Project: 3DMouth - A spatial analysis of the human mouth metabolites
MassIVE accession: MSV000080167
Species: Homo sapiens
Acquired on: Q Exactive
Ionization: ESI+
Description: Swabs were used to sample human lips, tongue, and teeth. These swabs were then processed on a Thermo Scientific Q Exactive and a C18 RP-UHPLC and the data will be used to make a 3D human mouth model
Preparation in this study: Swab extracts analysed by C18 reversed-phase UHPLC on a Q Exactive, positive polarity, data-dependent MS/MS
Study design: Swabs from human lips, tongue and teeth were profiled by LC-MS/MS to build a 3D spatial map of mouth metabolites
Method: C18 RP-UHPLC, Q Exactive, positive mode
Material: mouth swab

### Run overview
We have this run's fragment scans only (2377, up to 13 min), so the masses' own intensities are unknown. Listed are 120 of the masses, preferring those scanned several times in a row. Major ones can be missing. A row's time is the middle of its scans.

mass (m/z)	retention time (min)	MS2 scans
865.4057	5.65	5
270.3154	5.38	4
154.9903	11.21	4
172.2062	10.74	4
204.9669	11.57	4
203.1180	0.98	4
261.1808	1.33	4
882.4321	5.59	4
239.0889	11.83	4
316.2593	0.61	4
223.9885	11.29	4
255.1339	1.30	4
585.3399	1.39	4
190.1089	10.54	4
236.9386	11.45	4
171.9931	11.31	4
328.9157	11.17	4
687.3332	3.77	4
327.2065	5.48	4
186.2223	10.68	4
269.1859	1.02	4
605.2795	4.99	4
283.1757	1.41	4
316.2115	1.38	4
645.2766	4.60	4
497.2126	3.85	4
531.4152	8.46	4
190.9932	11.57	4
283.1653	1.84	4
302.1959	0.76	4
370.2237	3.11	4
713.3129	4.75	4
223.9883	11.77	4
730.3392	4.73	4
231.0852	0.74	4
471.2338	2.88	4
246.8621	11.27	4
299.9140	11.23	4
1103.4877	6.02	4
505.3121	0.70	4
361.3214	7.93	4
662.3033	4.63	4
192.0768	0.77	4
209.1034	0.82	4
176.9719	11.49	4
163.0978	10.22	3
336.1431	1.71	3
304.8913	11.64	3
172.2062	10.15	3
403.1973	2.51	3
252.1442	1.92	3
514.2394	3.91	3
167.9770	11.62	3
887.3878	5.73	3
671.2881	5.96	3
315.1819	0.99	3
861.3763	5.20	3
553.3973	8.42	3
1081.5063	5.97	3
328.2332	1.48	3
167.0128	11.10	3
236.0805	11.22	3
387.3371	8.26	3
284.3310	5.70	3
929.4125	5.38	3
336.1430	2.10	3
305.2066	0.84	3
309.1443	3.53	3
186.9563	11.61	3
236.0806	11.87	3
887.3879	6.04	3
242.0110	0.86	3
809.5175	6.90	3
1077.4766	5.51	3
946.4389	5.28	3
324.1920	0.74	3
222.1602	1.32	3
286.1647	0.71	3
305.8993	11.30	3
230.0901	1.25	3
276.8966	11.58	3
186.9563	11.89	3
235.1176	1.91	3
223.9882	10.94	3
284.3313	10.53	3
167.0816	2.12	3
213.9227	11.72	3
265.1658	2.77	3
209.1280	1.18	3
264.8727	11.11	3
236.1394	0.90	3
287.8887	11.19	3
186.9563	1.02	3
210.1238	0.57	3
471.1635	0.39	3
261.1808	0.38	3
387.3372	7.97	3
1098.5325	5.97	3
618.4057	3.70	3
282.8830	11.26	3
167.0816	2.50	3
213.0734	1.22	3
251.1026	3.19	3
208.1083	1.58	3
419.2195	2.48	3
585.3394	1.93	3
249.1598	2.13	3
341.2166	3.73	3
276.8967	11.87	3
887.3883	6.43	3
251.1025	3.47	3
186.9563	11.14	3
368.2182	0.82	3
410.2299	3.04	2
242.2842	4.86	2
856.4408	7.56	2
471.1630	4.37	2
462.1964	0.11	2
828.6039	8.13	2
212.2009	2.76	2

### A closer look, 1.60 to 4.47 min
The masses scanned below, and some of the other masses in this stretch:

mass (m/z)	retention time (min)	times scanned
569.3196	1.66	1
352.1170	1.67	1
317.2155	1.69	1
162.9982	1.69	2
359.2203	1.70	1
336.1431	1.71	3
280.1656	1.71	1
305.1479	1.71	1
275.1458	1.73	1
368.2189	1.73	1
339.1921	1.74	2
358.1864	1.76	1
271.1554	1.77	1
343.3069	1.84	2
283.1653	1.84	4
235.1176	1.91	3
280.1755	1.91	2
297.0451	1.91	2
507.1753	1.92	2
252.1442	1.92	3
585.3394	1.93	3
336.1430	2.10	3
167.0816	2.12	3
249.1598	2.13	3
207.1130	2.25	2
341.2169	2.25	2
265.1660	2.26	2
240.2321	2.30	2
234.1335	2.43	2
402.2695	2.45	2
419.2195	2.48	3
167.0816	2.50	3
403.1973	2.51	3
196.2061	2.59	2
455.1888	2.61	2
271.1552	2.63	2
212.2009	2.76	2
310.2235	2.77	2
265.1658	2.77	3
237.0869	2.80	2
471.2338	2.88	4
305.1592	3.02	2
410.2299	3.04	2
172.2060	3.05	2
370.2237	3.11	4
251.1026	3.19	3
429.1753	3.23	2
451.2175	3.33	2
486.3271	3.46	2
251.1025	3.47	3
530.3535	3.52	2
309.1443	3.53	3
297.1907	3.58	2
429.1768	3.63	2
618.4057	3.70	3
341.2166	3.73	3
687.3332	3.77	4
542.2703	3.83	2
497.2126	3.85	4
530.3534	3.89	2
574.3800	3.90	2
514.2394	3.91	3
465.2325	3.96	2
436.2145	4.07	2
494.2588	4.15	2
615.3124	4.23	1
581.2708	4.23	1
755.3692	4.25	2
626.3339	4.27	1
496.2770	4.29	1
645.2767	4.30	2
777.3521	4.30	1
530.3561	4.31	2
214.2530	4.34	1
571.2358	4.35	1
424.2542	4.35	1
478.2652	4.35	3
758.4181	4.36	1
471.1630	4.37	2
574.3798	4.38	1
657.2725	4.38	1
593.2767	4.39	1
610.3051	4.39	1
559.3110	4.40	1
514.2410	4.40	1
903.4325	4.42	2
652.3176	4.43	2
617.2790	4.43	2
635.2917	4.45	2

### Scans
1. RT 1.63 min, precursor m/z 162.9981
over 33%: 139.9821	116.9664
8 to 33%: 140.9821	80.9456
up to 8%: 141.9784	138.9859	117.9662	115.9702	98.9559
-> Reads as inorganic or metal-containing ion.

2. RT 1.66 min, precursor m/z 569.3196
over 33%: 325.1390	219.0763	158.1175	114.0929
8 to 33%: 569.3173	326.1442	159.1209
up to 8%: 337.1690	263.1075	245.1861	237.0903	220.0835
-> Ion formula probably C27H45N4O9+.
Peak formulas, by exact mass: 569.3173 = C27H45N4O9+ precursor; 337.1690 = C18H25O6+; 263.1075 = C18H15O2+; 245.1861 = C12H25N2O3+; 220.0835 = C8H14NO6+; 219.0763 = C11H11N2O3+; 158.1175 = C8H16NO2+; 114.0929 = C6H12NO+

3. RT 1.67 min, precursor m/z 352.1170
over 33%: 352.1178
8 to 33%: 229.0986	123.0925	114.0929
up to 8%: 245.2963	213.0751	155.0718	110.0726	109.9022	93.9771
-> Low-mass fragments fit 123.0925 C7H11N2+. Formula candidates: C16H22N3O2S2+, score 0.09. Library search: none.

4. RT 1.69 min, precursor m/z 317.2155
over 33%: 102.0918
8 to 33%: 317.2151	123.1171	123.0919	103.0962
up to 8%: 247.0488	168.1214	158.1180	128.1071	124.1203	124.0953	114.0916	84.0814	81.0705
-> C16H30NO5+; most likely C16H29NO5 as [M+H]+. No structure assigned. The selected precursor is its M+1 isotope peak.

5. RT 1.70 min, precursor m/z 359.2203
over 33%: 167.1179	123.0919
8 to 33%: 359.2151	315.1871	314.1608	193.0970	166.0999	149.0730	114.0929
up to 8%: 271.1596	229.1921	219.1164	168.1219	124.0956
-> Ion formula probably C18H27N6O2+.
Peak formulas, by exact mass: 314.1608 = C16H20N5O2+ (loss of C2H7N); 193.0970 = C10H13N2O2+; 167.1179 = C9H15N2O+; 149.0730 = C8H9N2O+; 123.0919 = C7H11N2+; 114.0929 = C6H12NO+

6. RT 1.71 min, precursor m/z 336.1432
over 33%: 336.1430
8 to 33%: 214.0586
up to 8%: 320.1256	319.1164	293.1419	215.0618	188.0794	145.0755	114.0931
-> C16H19N5NaO2+; most likely C16H19N5O2 as [M+Na]+. No structure assigned.
Peak formulas, by exact mass: 336.1430 = C16H19N5NaO2+ precursor; 319.1164 = C16H16N4NaO2+ (loss of NH3); 214.0586 = C9H9N3NaO2+; 188.0794 = C8H11N3NaO+; 114.0931 = C6H12NO+

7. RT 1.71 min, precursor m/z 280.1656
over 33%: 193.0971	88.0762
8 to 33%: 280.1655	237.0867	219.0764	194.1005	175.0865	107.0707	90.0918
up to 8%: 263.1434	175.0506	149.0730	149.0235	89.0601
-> Ion formula probably C14H22N3O3+.
Peak formulas, by exact mass: 280.1655 = C14H22N3O3+ precursor; 193.0971 = C10H13N2O2+ (loss of C4H9NO); 175.0865 = C10H11N2O+; 149.0730 = C8H9N2O+; 149.0235 = C8H5O3+; 107.0707 = C4H11O3+; 90.0918 = C4H12NO+; 88.0762 = C4H10NO+

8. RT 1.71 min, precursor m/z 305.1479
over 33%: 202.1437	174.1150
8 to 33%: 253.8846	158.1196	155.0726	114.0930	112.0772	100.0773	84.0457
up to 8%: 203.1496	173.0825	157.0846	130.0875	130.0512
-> Low-mass fragments fit 158.1196 C8H16NO2+, 114.0930 C6H12NO+, 100.0773 C5H10NO+, 84.0457 C4H6NO+. Formula candidates: C16H21N2O4+, score 0.41. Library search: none.

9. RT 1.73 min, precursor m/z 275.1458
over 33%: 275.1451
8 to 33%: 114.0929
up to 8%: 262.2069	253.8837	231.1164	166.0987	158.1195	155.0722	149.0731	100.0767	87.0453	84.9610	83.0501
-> Ion formula probably C11H24NaO6+. Another ion of the same compound would help confirm this.

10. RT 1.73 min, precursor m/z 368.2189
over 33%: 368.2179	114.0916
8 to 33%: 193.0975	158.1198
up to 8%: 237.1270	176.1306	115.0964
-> Low-mass fragments fit 158.1198 C8H16NO2+. Formula candidates: C18H30N3O5+, score 0.29. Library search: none.

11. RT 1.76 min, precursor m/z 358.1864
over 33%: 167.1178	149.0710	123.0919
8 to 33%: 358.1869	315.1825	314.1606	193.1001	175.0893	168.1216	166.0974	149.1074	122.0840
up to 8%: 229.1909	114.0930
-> C18H24N5O3+; most likely C18H23N5O3 as [M+H]+. No structure assigned.
Peak formulas, by exact mass: 358.1869 = C18H24N5O3+ precursor; 315.1825 = C17H23N4O2+ (loss of HNCO); 314.1606 = C16H20N5O2+ (loss of C2H4O); 193.1001 = C15H13+; 167.1178 = C9H15N2O+; 166.0974 = C8H12N3O+; 149.1074 = C9H13N2+; 149.0710 = C8H9N2O+; 123.0919 = C7H11N2+; 114.0930 = C6H12NO+

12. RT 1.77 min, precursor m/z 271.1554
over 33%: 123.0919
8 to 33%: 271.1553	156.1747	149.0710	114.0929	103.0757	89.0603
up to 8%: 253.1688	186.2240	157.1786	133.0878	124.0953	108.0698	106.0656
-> C15H19N4O+; most likely C15H18N4O as [M+H]+. No structure assigned. Class: Benzene and substituted derivatives.
Peak formulas, by exact mass: 271.1553 = C15H19N4O+ precursor; 149.0710 = C8H9N2O+; 123.0919 = C7H11N2+; 114.0929 = C6H12NO+; 106.0656 = C7H8N+
Ranked candidates for C15H18N4O [M+H]+: 0.32 1,3-bis(5-amino-2-methylphenyl)urea, Cc1ccc(N)cc1NC(=O)Nc1cc(N)ccc1C; 0.12 1,3-bis(3-amino-4-methylphenyl)urea, Cc1ccc(NC(=O)Nc2ccc(C)c(N)c2)cc1N; 0.56 none of these

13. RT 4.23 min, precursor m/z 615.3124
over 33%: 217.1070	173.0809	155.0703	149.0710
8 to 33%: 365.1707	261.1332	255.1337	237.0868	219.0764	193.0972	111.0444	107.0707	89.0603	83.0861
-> Ion formula probably C29H47N2O12+.
Peak formulas, by exact mass: 365.1707 = C18H25N2O6+; 261.1332 = C12H21O6+; 255.1337 = C12H19N2O4+; 237.0868 = C11H13N2O4+; 219.0764 = C11H11N2O3+; 217.1070 = C10H17O5+; 193.0972 = C10H13N2O2+; 149.0710 = C8H9N2O+; 111.0444 = C6H7O2+; 107.0707 = C4H11O3+; 89.0603 = C4H9O2+; 83.0861 = C6H11+

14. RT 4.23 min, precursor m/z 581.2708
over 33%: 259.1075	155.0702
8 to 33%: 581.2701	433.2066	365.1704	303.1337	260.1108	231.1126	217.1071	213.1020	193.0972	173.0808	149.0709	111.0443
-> Ion formula probably C26H43O14+. The selected precursor is its M+2 isotope peak.

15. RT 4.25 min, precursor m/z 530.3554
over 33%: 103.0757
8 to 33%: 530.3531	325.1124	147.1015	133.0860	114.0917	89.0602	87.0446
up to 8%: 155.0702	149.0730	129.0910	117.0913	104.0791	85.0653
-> Tentatively C=CCOCCOCCOCCOCCOCCOCCOCCOCCOCCOCCOC (C24H48O11, [M+NH4]+).
Peak formulas, by exact mass: 530.3531 = C24H52NO11+ precursor; 147.1015 = C7H15O3+; 133.0860 = C6H13O3+; 129.0910 = C7H13O2+; 117.0913 = C6H13O2+; 103.0757 = C5H11O2+; 89.0602 = C4H9O2+; 87.0446 = C4H7O2+; 85.0653 = C5H9O+
Ranked candidates for C24H48O11 [M+NH4]+: 0.52 C=CCOCCOCCOCCOCCOCCOCCOCCOCCOCCOCCOC; 0.03 C=COCCCOCCOCCOCCOCCOCCOCCOCCOCCOCCOC; 0.45 none of these

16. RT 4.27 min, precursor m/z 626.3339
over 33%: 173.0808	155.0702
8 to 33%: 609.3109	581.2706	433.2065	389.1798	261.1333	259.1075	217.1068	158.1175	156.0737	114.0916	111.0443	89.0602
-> Losses from the precursor: NH3 to 609.3109. Low-mass fragments fit 89.0602 C4H9O2+. Formula candidates: C35H48NO9+, score 0.34; C28H52NO14+, score 0.12. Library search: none.

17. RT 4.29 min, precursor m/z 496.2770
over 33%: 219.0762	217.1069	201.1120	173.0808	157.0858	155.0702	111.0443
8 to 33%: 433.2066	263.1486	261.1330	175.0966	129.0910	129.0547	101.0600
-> Ion formula probably C22H42NO11+.
Peak formulas, by exact mass: 433.2066 = C20H33O10+; 263.1486 = C12H23O6+; 261.1330 = C12H21O6+; 217.1069 = C10H17O5+; 201.1120 = C10H17O4+; 175.0966 = C8H15O4+; 157.0858 = C8H13O3+; 129.0910 = C7H13O2+; 129.0547 = C6H9O3+; 111.0443 = C6H7O2+; 101.0600 = C5H9O2+

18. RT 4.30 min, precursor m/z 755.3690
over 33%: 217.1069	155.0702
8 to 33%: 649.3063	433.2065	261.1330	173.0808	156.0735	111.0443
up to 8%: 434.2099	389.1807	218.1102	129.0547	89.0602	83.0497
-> C34H59O18+; most likely C34H58O18 as [M+H]+. No structure assigned.
Peak formulas, by exact mass: 649.3063 = C30H49O15+; 433.2065 = C20H33O10+; 389.1807 = C18H29O9+; 261.1330 = C12H21O6+; 217.1069 = C10H17O5+; 129.0547 = C6H9O3+; 111.0443 = C6H7O2+; 89.0602 = C4H9O2+; 83.0497 = C5H7O+

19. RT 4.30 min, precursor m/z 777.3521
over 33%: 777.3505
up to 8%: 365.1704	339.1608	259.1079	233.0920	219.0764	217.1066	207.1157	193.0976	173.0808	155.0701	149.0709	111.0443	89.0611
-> Comes out with scan 18, and together they fit one molecule, C34H58O18, as [M+H]+ there and [M+Na]+ here. Going by this scan only: C36H57O18+; most likely C18H28O9 as [2M+H]+. No structure assigned. Another ion of the same compound would help confirm this.
Peak formulas, by exact mass: 777.3505 = C36H57O18+ precursor; 339.1608 = C21H23O4+; 217.1066 = C10H17O5+; 207.1157 = C16H15+; 111.0443 = C6H7O2+; 89.0611 = C4H9O2+

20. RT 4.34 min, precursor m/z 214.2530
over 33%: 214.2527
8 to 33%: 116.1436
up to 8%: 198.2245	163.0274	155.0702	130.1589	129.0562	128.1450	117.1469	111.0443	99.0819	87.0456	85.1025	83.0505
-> Ion formula probably C14H32N+. This scan alone may not settle the call.
Peak formulas, by exact mass: 214.2527 = C14H32N+ precursor; 130.1589 = C8H20N+ (loss of C6H12); 116.1436 = C7H18N+ (loss of C7H14)

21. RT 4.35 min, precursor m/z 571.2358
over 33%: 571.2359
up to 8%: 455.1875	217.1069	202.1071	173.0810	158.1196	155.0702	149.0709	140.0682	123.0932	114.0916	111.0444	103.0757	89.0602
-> Low-mass fragments fit 158.1196 C8H16NO2+, 123.0932 C7H11N2+, 89.0602 C4H9O2+. Possible markers: 89.0602 (polyethylene glycol unit). No confident formula. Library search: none.

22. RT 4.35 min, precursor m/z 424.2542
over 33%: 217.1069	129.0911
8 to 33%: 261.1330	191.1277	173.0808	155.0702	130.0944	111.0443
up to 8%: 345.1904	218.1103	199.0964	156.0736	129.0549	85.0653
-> C19H38NO9+; most likely C19H34O9 as [M+NH4]+. No structure assigned.
Peak formulas, by exact mass: 261.1330 = C12H21O6+; 217.1069 = C10H17O5+; 191.1277 = C9H19O4+; 129.0911 = C7H13O2+; 111.0443 = C6H7O2+; 85.0653 = C5H9O+

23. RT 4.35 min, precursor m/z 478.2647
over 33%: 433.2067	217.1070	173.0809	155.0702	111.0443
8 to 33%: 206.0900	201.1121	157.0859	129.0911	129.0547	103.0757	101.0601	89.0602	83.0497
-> Ion formula probably C22H40NO10+. This scan alone may not settle the call.
Peak formulas, by exact mass: 433.2067 = C20H33O10+ (loss of C2H7N); 217.1070 = C10H17O5+; 201.1121 = C10H17O4+; 157.0859 = C8H13O3+; 129.0911 = C7H13O2+; 129.0547 = C6H9O3+; 111.0443 = C6H7O2+; 103.0757 = C5H11O2+; 101.0601 = C5H9O2+; 89.0602 = C4H9O2+; 83.0497 = C5H7O+

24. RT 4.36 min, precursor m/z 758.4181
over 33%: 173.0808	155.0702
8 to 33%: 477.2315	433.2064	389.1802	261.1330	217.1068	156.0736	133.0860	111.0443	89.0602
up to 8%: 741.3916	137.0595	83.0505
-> Ion formula probably C34H64NO17+.
Peak formulas, by exact mass: 741.3916 = C34H61O17+ (loss of NH3); 477.2315 = C22H37O11+; 433.2064 = C20H33O10+; 261.1330 = C12H21O6+; 217.1068 = C10H17O5+; 137.0595 = C8H9O2+; 133.0860 = C6H13O3+; 111.0443 = C6H7O2+; 89.0602 = C4H9O2+; 83.0505 = C5H7O+

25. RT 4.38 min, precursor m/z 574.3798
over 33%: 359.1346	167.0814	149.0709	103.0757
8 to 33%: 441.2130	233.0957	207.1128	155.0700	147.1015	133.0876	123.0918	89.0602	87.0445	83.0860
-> The ion is C26H56NO12+.

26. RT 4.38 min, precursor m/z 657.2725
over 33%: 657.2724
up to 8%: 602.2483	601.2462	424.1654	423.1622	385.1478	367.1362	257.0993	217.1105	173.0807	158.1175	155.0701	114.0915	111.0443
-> C29H46NaO15+; most likely C29H46O15 as [M+Na]+. No structure assigned. Another ion of the same compound would help confirm this.
Peak formulas, by exact mass: 657.2724 = C29H46NaO15+ precursor; 111.0443 = C6H7O2+

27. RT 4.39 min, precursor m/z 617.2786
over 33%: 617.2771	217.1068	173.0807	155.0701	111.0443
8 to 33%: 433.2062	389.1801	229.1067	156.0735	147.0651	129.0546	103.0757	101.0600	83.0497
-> Appears at about the same time as scan 26, and together they fit one molecule, C29H46O15, as [M+Na]+ there and [M+H-H2O]+ here. Without that clue: C27H46NaO14+; most likely C27H46O14 as [M+Na]+. No structure assigned. Another ion of the same compound would help confirm this.
Peak formulas, by exact mass: 617.2771 = C27H46NaO14+ precursor; 147.0651 = C6H11O4+; 129.0546 = C6H9O3+; 111.0443 = C6H7O2+; 103.0757 = C5H11O2+; 101.0600 = C5H9O2+; 83.0497 = C5H7O+

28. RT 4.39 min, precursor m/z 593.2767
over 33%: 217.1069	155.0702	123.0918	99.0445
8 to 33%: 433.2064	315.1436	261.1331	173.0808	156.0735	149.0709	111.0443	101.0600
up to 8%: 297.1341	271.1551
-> Ion formula probably C27H45O14+. Another ion of the same compound would help confirm this.
Peak formulas, by exact mass: 433.2064 = C20H33O10+; 315.1436 = C15H23O7+; 297.1341 = C15H21O6+; 271.1551 = C14H23O5+; 261.1331 = C12H21O6+; 217.1069 = C10H17O5+; 111.0443 = C6H7O2+; 101.0600 = C5H9O2+; 99.0445 = C5H7O2+

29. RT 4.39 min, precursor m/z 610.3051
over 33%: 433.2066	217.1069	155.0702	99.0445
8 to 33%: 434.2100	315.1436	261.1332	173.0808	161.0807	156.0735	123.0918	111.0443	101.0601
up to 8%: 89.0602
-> C27H48NO14+; most likely C27H44O14 as [M+NH4]+. No structure assigned.
Peak formulas, by exact mass: 433.2066 = C20H33O10+; 315.1436 = C15H23O7+; 261.1332 = C12H21O6+; 217.1069 = C10H17O5+; 161.0807 = C7H13O4+; 111.0443 = C6H7O2+; 101.0601 = C5H9O2+; 99.0445 = C5H7O2+; 89.0602 = C4H9O2+

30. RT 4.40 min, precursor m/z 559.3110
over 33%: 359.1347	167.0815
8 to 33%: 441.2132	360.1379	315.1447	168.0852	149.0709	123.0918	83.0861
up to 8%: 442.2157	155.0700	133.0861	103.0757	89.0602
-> Low-mass fragments fit 89.0602 C4H9O2+, 83.0861 C6H11+. No confident formula. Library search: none.

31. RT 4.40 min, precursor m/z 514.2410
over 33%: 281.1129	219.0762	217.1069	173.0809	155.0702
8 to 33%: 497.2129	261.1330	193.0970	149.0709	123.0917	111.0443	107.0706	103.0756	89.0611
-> Ion formula probably C23H36N3O10+.
Peak formulas, by exact mass: 497.2129 = C23H33N2O10+ (loss of NH3); 281.1129 = C13H17N2O5+; 261.1330 = C12H21O6+; 219.0762 = C11H11N2O3+; 217.1069 = C10H17O5+; 193.0970 = C10H13N2O2+; 149.0709 = C8H9N2O+; 123.0917 = C7H11N2+; 111.0443 = C6H7O2+; 107.0706 = C4H11O3+; 103.0756 = C5H11O2+; 89.0611 = C4H9O2+

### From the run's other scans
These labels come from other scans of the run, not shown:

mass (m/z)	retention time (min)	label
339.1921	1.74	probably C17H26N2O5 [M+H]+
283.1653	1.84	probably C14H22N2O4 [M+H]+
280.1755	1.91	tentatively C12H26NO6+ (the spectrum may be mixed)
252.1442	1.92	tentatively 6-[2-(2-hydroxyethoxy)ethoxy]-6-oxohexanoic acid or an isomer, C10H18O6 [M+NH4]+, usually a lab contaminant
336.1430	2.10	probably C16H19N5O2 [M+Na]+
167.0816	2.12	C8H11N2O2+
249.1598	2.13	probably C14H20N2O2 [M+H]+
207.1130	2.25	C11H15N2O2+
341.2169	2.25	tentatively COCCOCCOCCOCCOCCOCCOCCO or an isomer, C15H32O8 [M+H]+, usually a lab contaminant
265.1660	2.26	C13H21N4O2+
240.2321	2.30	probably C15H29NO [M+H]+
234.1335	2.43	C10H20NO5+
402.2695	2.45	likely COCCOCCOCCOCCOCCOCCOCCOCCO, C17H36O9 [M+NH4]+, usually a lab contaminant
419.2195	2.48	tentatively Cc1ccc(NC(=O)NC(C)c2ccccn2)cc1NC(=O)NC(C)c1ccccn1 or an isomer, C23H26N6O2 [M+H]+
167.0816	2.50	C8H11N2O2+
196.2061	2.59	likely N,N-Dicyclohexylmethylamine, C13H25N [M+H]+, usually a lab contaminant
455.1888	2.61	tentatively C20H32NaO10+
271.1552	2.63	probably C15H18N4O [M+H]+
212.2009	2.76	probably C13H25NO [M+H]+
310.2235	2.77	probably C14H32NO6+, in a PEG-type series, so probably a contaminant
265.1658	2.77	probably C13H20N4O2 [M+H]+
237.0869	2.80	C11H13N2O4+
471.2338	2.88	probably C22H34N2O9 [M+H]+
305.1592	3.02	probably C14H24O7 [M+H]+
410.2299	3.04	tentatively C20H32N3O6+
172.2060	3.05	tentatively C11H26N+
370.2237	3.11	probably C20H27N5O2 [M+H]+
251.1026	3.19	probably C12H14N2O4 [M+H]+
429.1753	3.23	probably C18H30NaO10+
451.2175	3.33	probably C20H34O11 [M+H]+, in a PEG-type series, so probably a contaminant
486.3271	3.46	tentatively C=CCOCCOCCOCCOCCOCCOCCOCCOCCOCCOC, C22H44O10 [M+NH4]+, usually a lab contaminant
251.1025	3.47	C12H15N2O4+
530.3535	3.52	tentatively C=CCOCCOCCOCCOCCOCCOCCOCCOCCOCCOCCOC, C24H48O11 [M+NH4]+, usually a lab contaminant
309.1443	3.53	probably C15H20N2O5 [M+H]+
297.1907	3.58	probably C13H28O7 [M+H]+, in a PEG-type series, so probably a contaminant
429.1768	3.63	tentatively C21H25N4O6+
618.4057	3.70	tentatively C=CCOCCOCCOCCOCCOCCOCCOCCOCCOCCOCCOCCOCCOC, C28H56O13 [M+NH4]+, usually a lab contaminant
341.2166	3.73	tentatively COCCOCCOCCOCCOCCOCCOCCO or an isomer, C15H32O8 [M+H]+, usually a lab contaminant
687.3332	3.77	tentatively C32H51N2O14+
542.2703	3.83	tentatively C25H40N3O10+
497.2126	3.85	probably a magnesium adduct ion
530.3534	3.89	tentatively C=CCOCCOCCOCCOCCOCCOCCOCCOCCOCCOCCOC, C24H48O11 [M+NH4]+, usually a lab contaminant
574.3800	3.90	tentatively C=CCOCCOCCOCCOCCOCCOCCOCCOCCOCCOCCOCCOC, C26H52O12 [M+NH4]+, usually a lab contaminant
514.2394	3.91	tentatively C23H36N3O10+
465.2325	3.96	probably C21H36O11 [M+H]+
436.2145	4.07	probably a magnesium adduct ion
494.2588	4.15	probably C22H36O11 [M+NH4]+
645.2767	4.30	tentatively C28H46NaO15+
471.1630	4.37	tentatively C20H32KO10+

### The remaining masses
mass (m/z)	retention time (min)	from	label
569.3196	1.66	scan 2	tentatively C27H45N4O9+
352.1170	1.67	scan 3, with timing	probably [M+K]+ of the molecule that gives 336.1431 (C16H19N5O2)
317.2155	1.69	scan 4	perhaps an isotope peak of C16H30NO5+
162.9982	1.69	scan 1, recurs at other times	probably an inorganic or metal-containing ion (perhaps background, or a peak's tail)
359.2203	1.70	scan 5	tentatively C18H27N6O2+
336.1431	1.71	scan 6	probably C16H19N5O2 [M+Na]+
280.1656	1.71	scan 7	tentatively C14H22N3O3+
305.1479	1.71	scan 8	unknown
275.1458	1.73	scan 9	tentatively C11H24NaO6+
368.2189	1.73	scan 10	unknown
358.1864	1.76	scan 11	probably C18H23N5O3 [M+H]+
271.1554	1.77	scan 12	probably C15H18N4O [M+H]+
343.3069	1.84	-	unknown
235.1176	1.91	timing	probably [M+H]+ of the molecule that gives 252.1442 (C10H18O6), usually a lab contaminant
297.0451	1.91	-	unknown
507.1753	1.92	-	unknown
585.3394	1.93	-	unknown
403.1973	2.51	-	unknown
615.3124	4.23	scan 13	tentatively C29H47N2O12+
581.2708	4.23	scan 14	perhaps an isotope peak of C26H43O14+
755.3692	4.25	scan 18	probably C34H58O18 [M+H]+
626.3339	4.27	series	likely an ethoxylated polymer, in a series with steps of C2H4O
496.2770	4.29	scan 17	tentatively C22H42NO11+
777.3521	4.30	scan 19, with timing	probably C18H28O9 [2M+H]+, though it may just be [M+Na]+ of the molecule that gives 755.3692 (C34H58O18)
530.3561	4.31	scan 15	tentatively C=CCOCCOCCOCCOCCOCCOCCOCCOCCOCCOCCOC, C24H48O11 [M+NH4]+, usually a lab contaminant
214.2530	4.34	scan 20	tentatively C14H32N+
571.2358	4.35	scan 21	unknown
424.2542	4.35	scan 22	probably C19H34O9 [M+NH4]+
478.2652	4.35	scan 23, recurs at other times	tentatively C22H40NO10+ (perhaps background, or a peak's tail)
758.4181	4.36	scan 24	tentatively C34H64NO17+, in a PEG-type series, so probably a contaminant
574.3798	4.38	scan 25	probably C26H56NO12+, in a PEG-type series, so probably a contaminant
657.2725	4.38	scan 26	probably C29H46O15 [M+Na]+
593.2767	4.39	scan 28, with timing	probably [M+H]+ of the molecule that gives 610.3051 (C27H44O14)
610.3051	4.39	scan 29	probably C27H44O14 [M+NH4]+
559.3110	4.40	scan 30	unknown
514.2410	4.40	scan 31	tentatively C23H36N3O10+
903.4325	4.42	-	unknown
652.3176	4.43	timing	probably [M+NH4]+ of the molecule that gives 657.2725 (C29H46O15)
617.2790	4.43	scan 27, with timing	probably C27H46O14 [M+Na]+, though it may just be [M+H-H2O]+ of the molecule that gives 657.2725 (C29H46O15)
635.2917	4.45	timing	probably [M+H]+ of the molecule that gives 657.2725 (C29H46O15)

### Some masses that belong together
- At 1.71 min, 2 masses probably come from one molecule, C16H19N5O2: 336.1431 [M+Na]+ and 352.1170 [M+K]+.
- At 1.92 min, 2 masses probably come from one molecule, tentatively 6-[2-(2-hydroxyethoxy)ethoxy]-6-oxohexanoic acid or an isomer (C10H18O6), usually a lab contaminant: 252.1442 [M+NH4]+ and 235.1176 [M+H]+.
- At 4.38 min, 3 masses probably come from one molecule, C29H46O15: 657.2725 [M+Na]+, 635.2917 [M+H]+ and 652.3176 [M+NH4]+.
- At 4.39 min, 2 masses probably come from one molecule, C27H44O14: 610.3051 [M+NH4]+ and 593.2767 [M+H]+.